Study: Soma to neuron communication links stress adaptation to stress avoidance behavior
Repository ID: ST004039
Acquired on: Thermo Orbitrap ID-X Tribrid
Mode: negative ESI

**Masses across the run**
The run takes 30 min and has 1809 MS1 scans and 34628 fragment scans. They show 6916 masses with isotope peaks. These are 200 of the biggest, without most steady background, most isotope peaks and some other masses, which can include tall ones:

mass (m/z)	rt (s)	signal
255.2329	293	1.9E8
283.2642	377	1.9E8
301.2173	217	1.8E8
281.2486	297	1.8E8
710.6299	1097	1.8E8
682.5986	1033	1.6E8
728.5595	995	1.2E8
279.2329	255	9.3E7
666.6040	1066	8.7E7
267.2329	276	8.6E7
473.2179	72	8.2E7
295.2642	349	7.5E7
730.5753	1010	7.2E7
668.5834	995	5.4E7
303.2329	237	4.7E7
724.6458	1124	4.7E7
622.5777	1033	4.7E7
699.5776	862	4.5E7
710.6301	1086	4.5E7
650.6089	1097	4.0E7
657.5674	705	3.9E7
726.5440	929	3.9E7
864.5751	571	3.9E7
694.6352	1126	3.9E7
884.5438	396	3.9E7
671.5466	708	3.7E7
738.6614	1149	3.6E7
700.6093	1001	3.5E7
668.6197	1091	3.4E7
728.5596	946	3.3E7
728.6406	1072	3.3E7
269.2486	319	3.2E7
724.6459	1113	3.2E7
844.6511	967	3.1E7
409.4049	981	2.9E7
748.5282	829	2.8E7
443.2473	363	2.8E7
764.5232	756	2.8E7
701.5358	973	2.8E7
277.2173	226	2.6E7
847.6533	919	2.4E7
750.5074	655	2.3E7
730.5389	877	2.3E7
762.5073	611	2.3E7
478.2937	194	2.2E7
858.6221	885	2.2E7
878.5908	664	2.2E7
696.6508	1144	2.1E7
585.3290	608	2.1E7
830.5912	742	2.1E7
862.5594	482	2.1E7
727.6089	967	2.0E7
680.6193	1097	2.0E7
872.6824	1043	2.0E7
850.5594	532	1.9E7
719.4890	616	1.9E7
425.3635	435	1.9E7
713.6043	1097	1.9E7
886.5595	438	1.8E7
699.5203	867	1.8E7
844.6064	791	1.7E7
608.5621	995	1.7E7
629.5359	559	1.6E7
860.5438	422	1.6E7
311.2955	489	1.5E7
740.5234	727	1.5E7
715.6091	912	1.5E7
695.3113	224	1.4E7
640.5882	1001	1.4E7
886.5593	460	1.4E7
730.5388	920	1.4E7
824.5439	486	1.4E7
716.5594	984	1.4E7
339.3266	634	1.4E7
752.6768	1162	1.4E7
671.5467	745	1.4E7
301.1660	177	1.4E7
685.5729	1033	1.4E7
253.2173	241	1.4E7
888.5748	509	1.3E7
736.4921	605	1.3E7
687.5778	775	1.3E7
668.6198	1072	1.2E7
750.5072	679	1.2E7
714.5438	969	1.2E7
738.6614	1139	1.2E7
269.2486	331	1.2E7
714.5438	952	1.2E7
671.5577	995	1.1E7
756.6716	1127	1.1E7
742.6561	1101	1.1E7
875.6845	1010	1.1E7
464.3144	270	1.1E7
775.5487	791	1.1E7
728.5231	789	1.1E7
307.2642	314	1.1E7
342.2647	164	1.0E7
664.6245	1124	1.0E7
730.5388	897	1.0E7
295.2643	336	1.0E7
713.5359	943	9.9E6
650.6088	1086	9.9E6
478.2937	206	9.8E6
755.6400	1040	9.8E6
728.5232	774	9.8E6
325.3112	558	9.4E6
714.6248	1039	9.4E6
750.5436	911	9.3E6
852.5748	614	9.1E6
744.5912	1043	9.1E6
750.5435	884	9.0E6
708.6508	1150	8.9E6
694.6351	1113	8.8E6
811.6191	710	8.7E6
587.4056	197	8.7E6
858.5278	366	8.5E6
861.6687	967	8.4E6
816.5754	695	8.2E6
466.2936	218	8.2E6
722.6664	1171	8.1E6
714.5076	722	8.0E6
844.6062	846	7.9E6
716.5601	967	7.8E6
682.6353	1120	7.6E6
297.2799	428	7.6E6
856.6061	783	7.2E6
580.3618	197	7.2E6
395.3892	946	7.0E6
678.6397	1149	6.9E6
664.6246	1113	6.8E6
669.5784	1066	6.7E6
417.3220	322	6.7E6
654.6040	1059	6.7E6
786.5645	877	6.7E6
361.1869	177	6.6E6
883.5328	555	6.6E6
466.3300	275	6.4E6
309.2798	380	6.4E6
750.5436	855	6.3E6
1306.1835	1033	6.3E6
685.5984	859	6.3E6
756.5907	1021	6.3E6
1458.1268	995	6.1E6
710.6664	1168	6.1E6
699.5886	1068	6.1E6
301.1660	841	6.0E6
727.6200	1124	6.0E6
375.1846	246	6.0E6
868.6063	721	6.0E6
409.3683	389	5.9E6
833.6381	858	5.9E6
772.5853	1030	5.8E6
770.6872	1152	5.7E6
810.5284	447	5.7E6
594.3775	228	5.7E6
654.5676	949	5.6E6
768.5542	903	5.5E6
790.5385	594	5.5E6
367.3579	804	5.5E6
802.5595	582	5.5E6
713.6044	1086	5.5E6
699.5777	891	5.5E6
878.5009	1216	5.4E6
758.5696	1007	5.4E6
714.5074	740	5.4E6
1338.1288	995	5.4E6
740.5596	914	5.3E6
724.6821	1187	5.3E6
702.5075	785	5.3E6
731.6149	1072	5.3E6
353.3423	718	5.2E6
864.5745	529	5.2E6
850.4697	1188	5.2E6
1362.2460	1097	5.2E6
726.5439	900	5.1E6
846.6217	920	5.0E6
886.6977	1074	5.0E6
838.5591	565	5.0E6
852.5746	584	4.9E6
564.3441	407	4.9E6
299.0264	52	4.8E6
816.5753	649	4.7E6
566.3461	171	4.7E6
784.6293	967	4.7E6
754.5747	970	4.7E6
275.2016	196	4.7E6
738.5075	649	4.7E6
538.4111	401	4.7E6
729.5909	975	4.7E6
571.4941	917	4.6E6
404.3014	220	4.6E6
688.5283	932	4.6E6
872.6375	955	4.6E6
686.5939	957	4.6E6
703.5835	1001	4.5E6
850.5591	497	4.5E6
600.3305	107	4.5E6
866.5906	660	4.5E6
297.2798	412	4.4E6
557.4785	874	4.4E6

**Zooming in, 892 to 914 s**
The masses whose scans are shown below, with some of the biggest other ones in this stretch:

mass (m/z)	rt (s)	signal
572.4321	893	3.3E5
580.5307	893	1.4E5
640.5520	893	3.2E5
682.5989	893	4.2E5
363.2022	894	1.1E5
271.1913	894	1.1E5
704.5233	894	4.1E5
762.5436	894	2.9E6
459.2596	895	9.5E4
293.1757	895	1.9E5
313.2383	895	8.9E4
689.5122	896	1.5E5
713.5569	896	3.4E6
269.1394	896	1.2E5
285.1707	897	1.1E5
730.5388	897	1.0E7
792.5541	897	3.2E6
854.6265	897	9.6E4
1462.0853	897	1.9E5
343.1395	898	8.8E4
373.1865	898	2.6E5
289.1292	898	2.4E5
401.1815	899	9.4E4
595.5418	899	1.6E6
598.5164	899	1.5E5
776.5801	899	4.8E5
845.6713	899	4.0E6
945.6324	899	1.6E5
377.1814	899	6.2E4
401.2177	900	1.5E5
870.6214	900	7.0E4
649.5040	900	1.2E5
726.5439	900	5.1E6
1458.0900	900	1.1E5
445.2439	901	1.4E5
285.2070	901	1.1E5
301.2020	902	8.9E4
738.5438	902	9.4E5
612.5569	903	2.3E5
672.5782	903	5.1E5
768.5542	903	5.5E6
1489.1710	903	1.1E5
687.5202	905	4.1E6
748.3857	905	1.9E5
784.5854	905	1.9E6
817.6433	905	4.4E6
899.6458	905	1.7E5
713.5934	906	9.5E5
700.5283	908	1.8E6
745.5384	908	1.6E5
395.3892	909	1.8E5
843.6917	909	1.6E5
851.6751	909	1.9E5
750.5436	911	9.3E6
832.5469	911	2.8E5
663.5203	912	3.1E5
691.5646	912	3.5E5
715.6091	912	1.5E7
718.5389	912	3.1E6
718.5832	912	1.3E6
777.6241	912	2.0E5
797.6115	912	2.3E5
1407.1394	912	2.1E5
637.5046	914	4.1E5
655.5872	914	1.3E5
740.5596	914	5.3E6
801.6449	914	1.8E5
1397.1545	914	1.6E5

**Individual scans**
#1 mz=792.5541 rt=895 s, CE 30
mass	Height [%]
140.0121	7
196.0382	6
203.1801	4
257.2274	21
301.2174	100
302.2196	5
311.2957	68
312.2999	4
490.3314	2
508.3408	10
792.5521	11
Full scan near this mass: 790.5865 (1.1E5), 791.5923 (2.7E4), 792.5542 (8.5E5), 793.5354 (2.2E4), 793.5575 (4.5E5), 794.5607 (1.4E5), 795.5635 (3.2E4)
Fragments are those of a phosphatidylethanolamine. Mass fits PE 20:0_20:5, C45H80NO8P, as [M-H]-.
Peak assignments: 140.0121 = C2H7NO4P- | 196.0382 = C5H11NO5P- | 203.1801 = C15H23- | 257.2274 = C19H29- | 301.2174 = C20H29O2- | 311.2957 = C20H39O2- | 508.3408 = C25H51NO7P- | 792.5521 = C45H79NO8P- (precursor)

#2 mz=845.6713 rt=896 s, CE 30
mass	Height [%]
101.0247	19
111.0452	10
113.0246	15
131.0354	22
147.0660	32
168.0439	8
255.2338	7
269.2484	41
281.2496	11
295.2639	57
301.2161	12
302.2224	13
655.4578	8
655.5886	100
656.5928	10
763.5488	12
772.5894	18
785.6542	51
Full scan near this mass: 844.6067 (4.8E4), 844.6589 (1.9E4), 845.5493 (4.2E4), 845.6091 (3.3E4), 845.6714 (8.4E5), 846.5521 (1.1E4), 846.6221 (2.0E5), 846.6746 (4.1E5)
Lipid: SM 41:1;O2 (C46H93N2O6P, [M+HCOO]-). Sum composition; the individual chains are not resolved.
Peak assignments: 101.0247 = C4H5O3- | 111.0452 = C6H7O2- | 113.0246 = C5H5O3- | 131.0354 = C5H7O4- | 147.0660 = C6H11O4- | 168.0439 = C4H11NO4P- | 255.2338 = C16H31O2- | 269.2484 = C17H33O2- | 281.2496 = C18H33O2- | 295.2639 = C19H35O2- | 785.6542 = C45H90N2O6P- (loss of C2H4O2)

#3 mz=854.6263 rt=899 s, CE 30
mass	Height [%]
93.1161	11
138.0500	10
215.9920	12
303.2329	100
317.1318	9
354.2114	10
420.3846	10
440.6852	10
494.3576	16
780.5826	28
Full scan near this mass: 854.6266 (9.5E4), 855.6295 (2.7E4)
Lipid PC O-38:4 (C46H86NO7P, [M+CH3COO]-); chains and positions are not fixed. Confidence 0.95.
Peak assignments: 215.9920 = C3H7NO8P- | 303.2329 = C20H31O2- | 317.1318 = C18H22O3P- | 420.3846 = C27H50NO2-

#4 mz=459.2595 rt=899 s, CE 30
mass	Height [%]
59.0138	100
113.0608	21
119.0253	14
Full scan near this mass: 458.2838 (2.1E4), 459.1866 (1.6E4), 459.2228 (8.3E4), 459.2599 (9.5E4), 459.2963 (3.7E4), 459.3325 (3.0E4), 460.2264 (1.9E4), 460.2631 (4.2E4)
Tentative composition C23H39O9-. Confidence 0.81. The spectrum may be mixed.
Peak assignments: 59.0138 = C2H3O2- | 113.0608 = C6H9O2-

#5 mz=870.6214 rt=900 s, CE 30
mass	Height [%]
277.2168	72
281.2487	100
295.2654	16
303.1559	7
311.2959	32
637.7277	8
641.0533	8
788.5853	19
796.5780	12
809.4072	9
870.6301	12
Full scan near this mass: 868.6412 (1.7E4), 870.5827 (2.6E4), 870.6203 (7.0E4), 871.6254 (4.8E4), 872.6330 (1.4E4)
Tentative composition C48H89NO10P-. Confidence 0.82.
Peak assignments: 277.2168 = C18H29O2- | 281.2487 = C18H33O2- | 311.2959 = C20H39O2- | 870.6301 = C48H89NO10P- (precursor)

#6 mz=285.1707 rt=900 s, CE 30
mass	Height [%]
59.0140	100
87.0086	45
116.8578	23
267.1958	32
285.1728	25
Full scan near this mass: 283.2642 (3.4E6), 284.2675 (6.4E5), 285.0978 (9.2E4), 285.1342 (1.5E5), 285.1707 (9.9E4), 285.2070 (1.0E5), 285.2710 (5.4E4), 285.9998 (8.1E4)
Tentative composition C15H25O5-. Confidence 0.62. The spectrum may be mixed.
Peak assignments: 59.0140 = C2H3O2- | 87.0086 = C3H3O3- | 285.1728 = C15H25O5- (precursor)

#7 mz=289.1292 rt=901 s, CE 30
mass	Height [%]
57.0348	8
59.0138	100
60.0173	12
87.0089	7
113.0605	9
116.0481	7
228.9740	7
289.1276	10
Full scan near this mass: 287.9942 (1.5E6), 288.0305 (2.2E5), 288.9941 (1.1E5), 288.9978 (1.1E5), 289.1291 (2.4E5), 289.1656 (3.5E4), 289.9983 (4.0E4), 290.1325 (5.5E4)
Tentative composition C13H21O7-. Confidence 0.80. The spectrum may be mixed.
Peak assignments: 57.0348 = C3H5O- | 59.0138 = C2H3O2- | 87.0089 = C3H3O3- | 113.0605 = C6H9O2- | 289.1276 = C13H21O7- (precursor)

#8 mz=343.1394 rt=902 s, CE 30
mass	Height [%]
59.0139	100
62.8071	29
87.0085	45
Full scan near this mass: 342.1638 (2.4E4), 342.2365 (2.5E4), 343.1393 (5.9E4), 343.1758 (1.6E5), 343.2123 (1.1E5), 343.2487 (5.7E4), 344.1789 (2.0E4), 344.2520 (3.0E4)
Composition C16H23O8-; not identified further. Confidence 0.98. The spectrum may be mixed.
Peak assignments: 59.0139 = C2H3O2- | 87.0085 = C3H3O3-

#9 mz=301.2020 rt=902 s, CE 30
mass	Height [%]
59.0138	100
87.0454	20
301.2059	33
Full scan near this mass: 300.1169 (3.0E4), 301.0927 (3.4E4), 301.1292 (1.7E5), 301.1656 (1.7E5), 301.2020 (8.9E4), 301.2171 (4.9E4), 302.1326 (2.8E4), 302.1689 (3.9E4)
Tentative composition C16H29O5-. Confidence 0.69. The spectrum may be mixed.
Peak assignments: 59.0138 = C2H3O2- | 87.0454 = C4H7O2-

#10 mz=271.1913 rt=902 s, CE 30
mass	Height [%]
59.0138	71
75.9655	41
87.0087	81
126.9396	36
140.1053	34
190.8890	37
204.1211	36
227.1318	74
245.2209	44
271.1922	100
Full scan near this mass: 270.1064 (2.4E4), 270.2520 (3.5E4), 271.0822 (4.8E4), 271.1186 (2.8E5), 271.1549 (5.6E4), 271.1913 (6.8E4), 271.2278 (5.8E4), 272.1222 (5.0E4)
Tentative composition C15H27O4-. The spectrum may be mixed.

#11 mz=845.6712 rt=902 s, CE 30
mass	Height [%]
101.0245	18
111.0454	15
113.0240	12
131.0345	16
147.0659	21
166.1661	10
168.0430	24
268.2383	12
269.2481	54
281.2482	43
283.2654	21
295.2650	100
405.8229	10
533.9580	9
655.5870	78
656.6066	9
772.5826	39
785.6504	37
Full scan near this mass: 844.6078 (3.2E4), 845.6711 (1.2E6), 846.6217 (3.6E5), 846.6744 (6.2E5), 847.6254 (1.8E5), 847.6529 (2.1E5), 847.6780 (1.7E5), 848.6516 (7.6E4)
Precursor loses C2H4O2 to 785.6504.

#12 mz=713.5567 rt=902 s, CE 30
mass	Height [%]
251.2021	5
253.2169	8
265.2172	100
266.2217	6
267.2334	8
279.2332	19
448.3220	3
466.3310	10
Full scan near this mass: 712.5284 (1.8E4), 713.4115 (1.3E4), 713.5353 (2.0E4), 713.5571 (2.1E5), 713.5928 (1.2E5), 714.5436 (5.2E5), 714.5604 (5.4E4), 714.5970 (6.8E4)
Ranked ion formulas (unconfirmed): C41H77O9- 0.88. Top candidate: [M-H]- of C41H78O9. Assuming C41H77O9-: assigned product ions: 279.2332 C18H31O2-, 267.2334 C17H31O2-, 265.2172 C17H29O2-, 253.2169 C16H29O2-, 251.2021 C16H27O2-.

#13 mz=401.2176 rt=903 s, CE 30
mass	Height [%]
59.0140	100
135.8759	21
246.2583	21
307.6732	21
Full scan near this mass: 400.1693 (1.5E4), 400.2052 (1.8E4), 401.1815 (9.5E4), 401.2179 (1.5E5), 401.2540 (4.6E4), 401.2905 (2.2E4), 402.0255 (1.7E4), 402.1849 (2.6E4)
Tentative composition C20H33O8-. Confidence 0.90. The spectrum may be mixed.
Peak assignments: 59.0140 = C2H3O2-

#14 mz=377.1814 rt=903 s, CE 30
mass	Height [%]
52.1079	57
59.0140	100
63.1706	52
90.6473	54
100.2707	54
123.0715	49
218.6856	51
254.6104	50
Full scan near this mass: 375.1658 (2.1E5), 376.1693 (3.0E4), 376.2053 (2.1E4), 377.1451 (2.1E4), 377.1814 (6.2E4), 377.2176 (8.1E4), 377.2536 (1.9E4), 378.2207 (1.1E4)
Composition C17H29O9-; not identified further. This scan alone may not settle the call. Much of the strong signal is not assigned to this ion. The spectrum may be mixed.

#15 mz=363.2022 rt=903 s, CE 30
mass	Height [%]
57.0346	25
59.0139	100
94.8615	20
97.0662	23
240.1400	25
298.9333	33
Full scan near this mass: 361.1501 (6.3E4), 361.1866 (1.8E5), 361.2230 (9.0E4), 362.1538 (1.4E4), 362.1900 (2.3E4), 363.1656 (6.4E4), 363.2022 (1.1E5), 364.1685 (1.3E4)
Tentative composition C17H31O8-. Confidence 0.59.
Peak assignments: 57.0346 = C3H5O- | 59.0139 = C2H3O2- | 97.0662 = C6H9O-

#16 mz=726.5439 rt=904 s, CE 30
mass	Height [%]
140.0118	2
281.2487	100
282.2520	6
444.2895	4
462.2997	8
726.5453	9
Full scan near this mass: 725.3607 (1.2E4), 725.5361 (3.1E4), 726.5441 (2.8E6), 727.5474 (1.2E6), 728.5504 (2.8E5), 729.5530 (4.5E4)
Lipid PE O-36:3 (C41H78NO7P, [M-H]-); chains and positions are not fixed. Confidence 0.98.
Peak assignments: 281.2487 = C18H33O2- | 462.2997 = C23H45NO6P- | 726.5453 = C41H77NO7P- (precursor)

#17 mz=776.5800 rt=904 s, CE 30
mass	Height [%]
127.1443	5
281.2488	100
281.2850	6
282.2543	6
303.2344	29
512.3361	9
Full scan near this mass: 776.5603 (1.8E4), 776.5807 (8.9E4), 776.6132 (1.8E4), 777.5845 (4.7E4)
Ion C42H83NO9P-, likely [M-H]- of C42H84NO9P; structure open. Confidence 0.73.
Peak assignments: 281.2488 = C18H33O2- | 281.2850 = C19H37O- | 512.3361 = C24H51NO8P-

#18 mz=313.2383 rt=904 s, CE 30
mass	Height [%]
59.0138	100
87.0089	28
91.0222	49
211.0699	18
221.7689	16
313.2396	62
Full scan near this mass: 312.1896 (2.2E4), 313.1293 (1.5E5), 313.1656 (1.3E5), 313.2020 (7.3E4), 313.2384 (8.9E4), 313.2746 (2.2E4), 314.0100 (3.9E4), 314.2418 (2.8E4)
Tentative composition C18H33O4-. Confidence 0.57. The spectrum may be mixed.
Peak assignments: 59.0138 = C2H3O2- | 87.0089 = C3H3O3- | 313.2396 = C18H33O4- (precursor)

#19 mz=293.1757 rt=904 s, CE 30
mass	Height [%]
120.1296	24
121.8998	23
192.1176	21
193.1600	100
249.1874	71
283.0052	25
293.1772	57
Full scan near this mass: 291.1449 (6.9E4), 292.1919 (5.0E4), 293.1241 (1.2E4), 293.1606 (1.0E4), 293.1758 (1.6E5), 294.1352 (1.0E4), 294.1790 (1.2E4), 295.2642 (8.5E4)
Composition C17H25O4-; not identified further. This scan alone may not settle the call.

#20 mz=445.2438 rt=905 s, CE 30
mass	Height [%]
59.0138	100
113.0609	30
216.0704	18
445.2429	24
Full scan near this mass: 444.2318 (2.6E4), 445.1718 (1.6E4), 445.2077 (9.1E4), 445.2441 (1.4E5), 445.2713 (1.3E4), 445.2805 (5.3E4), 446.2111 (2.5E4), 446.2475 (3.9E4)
Tentative composition C22H37O9-. This scan alone may not settle the call. Confidence 0.89. The spectrum may be mixed.
Peak assignments: 59.0138 = C2H3O2- | 113.0609 = C6H9O2- | 445.2429 = C22H37O9- (precursor)

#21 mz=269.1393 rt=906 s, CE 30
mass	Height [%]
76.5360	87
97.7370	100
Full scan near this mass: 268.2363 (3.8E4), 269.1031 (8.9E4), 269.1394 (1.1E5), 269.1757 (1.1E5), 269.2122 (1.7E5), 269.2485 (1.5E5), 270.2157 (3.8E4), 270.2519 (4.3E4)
Tentative composition C14H21O5-. This scan alone may not settle the call. The spectrum may be mixed.

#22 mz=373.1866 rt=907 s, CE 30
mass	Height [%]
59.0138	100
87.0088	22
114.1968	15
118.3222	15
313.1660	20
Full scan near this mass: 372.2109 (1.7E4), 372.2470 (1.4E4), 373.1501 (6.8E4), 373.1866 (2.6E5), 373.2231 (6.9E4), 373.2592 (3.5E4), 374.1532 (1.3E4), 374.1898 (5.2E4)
Composition C18H29O8-; not identified further. Confidence 0.98.
Peak assignments: 59.0138 = C2H3O2- | 87.0088 = C3H3O3- | 313.1660 = C16H25O6- (loss of C2H4O2)

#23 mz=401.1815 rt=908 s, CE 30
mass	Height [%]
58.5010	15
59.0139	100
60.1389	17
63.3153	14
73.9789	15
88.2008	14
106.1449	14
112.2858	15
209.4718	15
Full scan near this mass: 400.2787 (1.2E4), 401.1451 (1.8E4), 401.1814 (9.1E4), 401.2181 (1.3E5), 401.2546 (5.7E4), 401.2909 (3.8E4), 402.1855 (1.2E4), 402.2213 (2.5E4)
Tentative composition C19H29O9-. Much of the strong signal is not assigned to this ion. The spectrum may be mixed.

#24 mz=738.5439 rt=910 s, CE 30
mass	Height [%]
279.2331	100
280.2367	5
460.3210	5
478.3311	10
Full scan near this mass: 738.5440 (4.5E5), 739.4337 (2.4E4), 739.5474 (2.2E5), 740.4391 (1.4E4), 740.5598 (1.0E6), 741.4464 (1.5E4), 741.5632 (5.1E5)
Tentative composition C42H77NO7P-.
Peak assignments: 279.2331 = C18H31O2- | 460.3210 = C24H47NO5P- | 478.3311 = C24H49NO6P-

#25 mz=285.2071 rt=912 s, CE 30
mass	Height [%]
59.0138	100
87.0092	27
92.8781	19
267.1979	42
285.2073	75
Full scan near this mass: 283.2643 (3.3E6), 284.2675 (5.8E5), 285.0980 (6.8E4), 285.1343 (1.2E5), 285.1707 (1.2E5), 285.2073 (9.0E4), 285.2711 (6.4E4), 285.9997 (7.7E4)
Composition C16H29O4-; not identified further. Confidence 1.00.
Peak assignments: 59.0138 = C2H3O2- | 87.0092 = C3H3O3- | 285.2073 = C16H29O4- (precursor)

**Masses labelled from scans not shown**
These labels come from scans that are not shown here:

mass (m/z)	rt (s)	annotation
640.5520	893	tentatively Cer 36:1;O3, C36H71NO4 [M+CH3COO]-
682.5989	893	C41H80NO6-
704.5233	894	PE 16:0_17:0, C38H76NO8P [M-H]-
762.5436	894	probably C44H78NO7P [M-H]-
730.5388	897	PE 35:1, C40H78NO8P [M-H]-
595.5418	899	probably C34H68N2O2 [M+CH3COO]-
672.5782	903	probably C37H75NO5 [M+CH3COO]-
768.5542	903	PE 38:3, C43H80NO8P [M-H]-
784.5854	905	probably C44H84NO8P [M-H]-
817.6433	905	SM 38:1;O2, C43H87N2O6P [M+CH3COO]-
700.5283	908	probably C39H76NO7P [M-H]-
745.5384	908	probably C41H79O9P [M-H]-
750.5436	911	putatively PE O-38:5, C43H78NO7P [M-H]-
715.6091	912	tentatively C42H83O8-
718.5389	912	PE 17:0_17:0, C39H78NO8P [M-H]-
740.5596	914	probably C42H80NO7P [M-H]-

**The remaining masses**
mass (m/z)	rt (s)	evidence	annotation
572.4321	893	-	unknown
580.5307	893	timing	probably [M-H]- of the molecule that gives 640.5520 (tentatively Cer 36:1;O3)
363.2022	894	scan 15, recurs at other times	tentatively C17H31O8- (perhaps background, or a peak's tail)
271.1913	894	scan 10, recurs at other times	tentatively C15H27O4- (the spectrum may be mixed) (perhaps background, or a peak's tail)
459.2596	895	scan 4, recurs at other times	tentatively C23H39O9- (the spectrum may be mixed) (perhaps background, or a peak's tail)
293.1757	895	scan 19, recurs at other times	probably C17H25O4- (perhaps background, or a peak's tail)
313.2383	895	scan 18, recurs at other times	tentatively C18H33O4- (the spectrum may be mixed) (perhaps background, or a peak's tail)
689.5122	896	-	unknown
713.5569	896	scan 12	unknown
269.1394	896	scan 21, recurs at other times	tentatively C14H21O5- (the spectrum may be mixed) (perhaps background, or a peak's tail)
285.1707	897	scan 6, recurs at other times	tentatively C15H25O5- (the spectrum may be mixed) (perhaps background, or a peak's tail)
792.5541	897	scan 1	PE 20:0_20:5, C45H80NO8P [M-H]-
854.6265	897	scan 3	PC O-38:4, C46H86NO7P [M+CH3COO]-
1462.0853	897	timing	probably [2M-H]- of the molecule that gives 730.5388 (PE 35:1)
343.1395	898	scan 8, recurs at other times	C16H23O8- (the spectrum may be mixed) (perhaps background, or a peak's tail)
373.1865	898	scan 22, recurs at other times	C18H29O8- (perhaps background, or a peak's tail)
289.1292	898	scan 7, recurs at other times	tentatively C13H21O7- (the spectrum may be mixed) (perhaps background, or a peak's tail)
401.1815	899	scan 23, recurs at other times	tentatively C19H29O9- (the spectrum may be mixed) (perhaps background, or a peak's tail)
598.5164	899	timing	probably [M+NO3]- of the molecule that gives 595.5418 (C34H68N2O2)
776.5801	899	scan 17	probably C42H84NO9P [M-H]-
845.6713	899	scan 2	SM 41:1;O2, C46H93N2O6P [M+HCOO]-
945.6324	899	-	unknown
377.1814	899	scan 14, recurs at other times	probably C17H29O9- (the spectrum may be mixed) (perhaps background, or a peak's tail)
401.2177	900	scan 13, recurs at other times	tentatively C20H33O8- (the spectrum may be mixed) (perhaps background, or a peak's tail)
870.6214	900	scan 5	tentatively C48H89NO10P-
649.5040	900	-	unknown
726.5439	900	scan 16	PE O-36:3, C41H78NO7P [M-H]-
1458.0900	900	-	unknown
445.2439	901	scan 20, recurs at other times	tentatively C22H37O9- (the spectrum may be mixed) (perhaps background, or a peak's tail)
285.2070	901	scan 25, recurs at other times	C16H29O4- (perhaps background, or a peak's tail)
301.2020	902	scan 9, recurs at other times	tentatively C16H29O5- (the spectrum may be mixed) (perhaps background, or a peak's tail)
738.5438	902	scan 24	tentatively C42H77NO7P-
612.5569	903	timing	probably [M-H]- of the molecule that gives 672.5782 (C37H75NO5)
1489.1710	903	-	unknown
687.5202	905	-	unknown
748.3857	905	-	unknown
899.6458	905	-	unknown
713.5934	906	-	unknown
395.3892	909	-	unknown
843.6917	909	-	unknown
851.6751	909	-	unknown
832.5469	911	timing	probably [M-H+CH3COONa]- of the molecule that gives 750.5436 (putatively PE O-38:5)
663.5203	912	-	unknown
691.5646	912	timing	probably [M+Cl]- of the molecule that gives 715.6091 (tentatively C40H80O6)
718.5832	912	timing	probably [M+NO3]- of the molecule that gives 715.6091 (tentatively C40H80O6)
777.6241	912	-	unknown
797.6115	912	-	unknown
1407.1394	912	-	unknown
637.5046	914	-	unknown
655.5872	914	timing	probably [M-H]- of the molecule that gives 715.6091 (tentatively C40H80O6)
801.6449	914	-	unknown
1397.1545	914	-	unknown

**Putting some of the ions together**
- At 893 s, 2 masses probably come from one molecule, tentatively Cer 36:1;O3 (C36H71NO4): 640.5520 [M+CH3COO]- and 580.5307 [M-H]-.
- At 897 s, 2 masses probably come from one molecule, PE 35:1 (C40H78NO8P): 730.5388 [M-H]- and 1462.0853 [2M-H]-.
- At 899 s, 2 masses probably come from one molecule, C34H68N2O2: 595.5418 [M+CH3COO]- and 598.5164 [M+NO3]-.
- At 903 s, 2 masses probably come from one molecule, C37H75NO5: 672.5782 [M+CH3COO]- and 612.5569 [M-H]-.
- At 911 s, 2 masses probably come from one molecule, putatively PE O-38:5 (C43H78NO7P): 750.5436 [M-H]- and 832.5469 [M-H+CH3COONa]-.
- At 912 s, 4 masses probably come from one molecule, C40H80O6: 715.6091 [M+CH3COO]-, 655.5872 [M-H]-, 691.5646 [M+Cl]- and 718.5832 [M+NO3]-.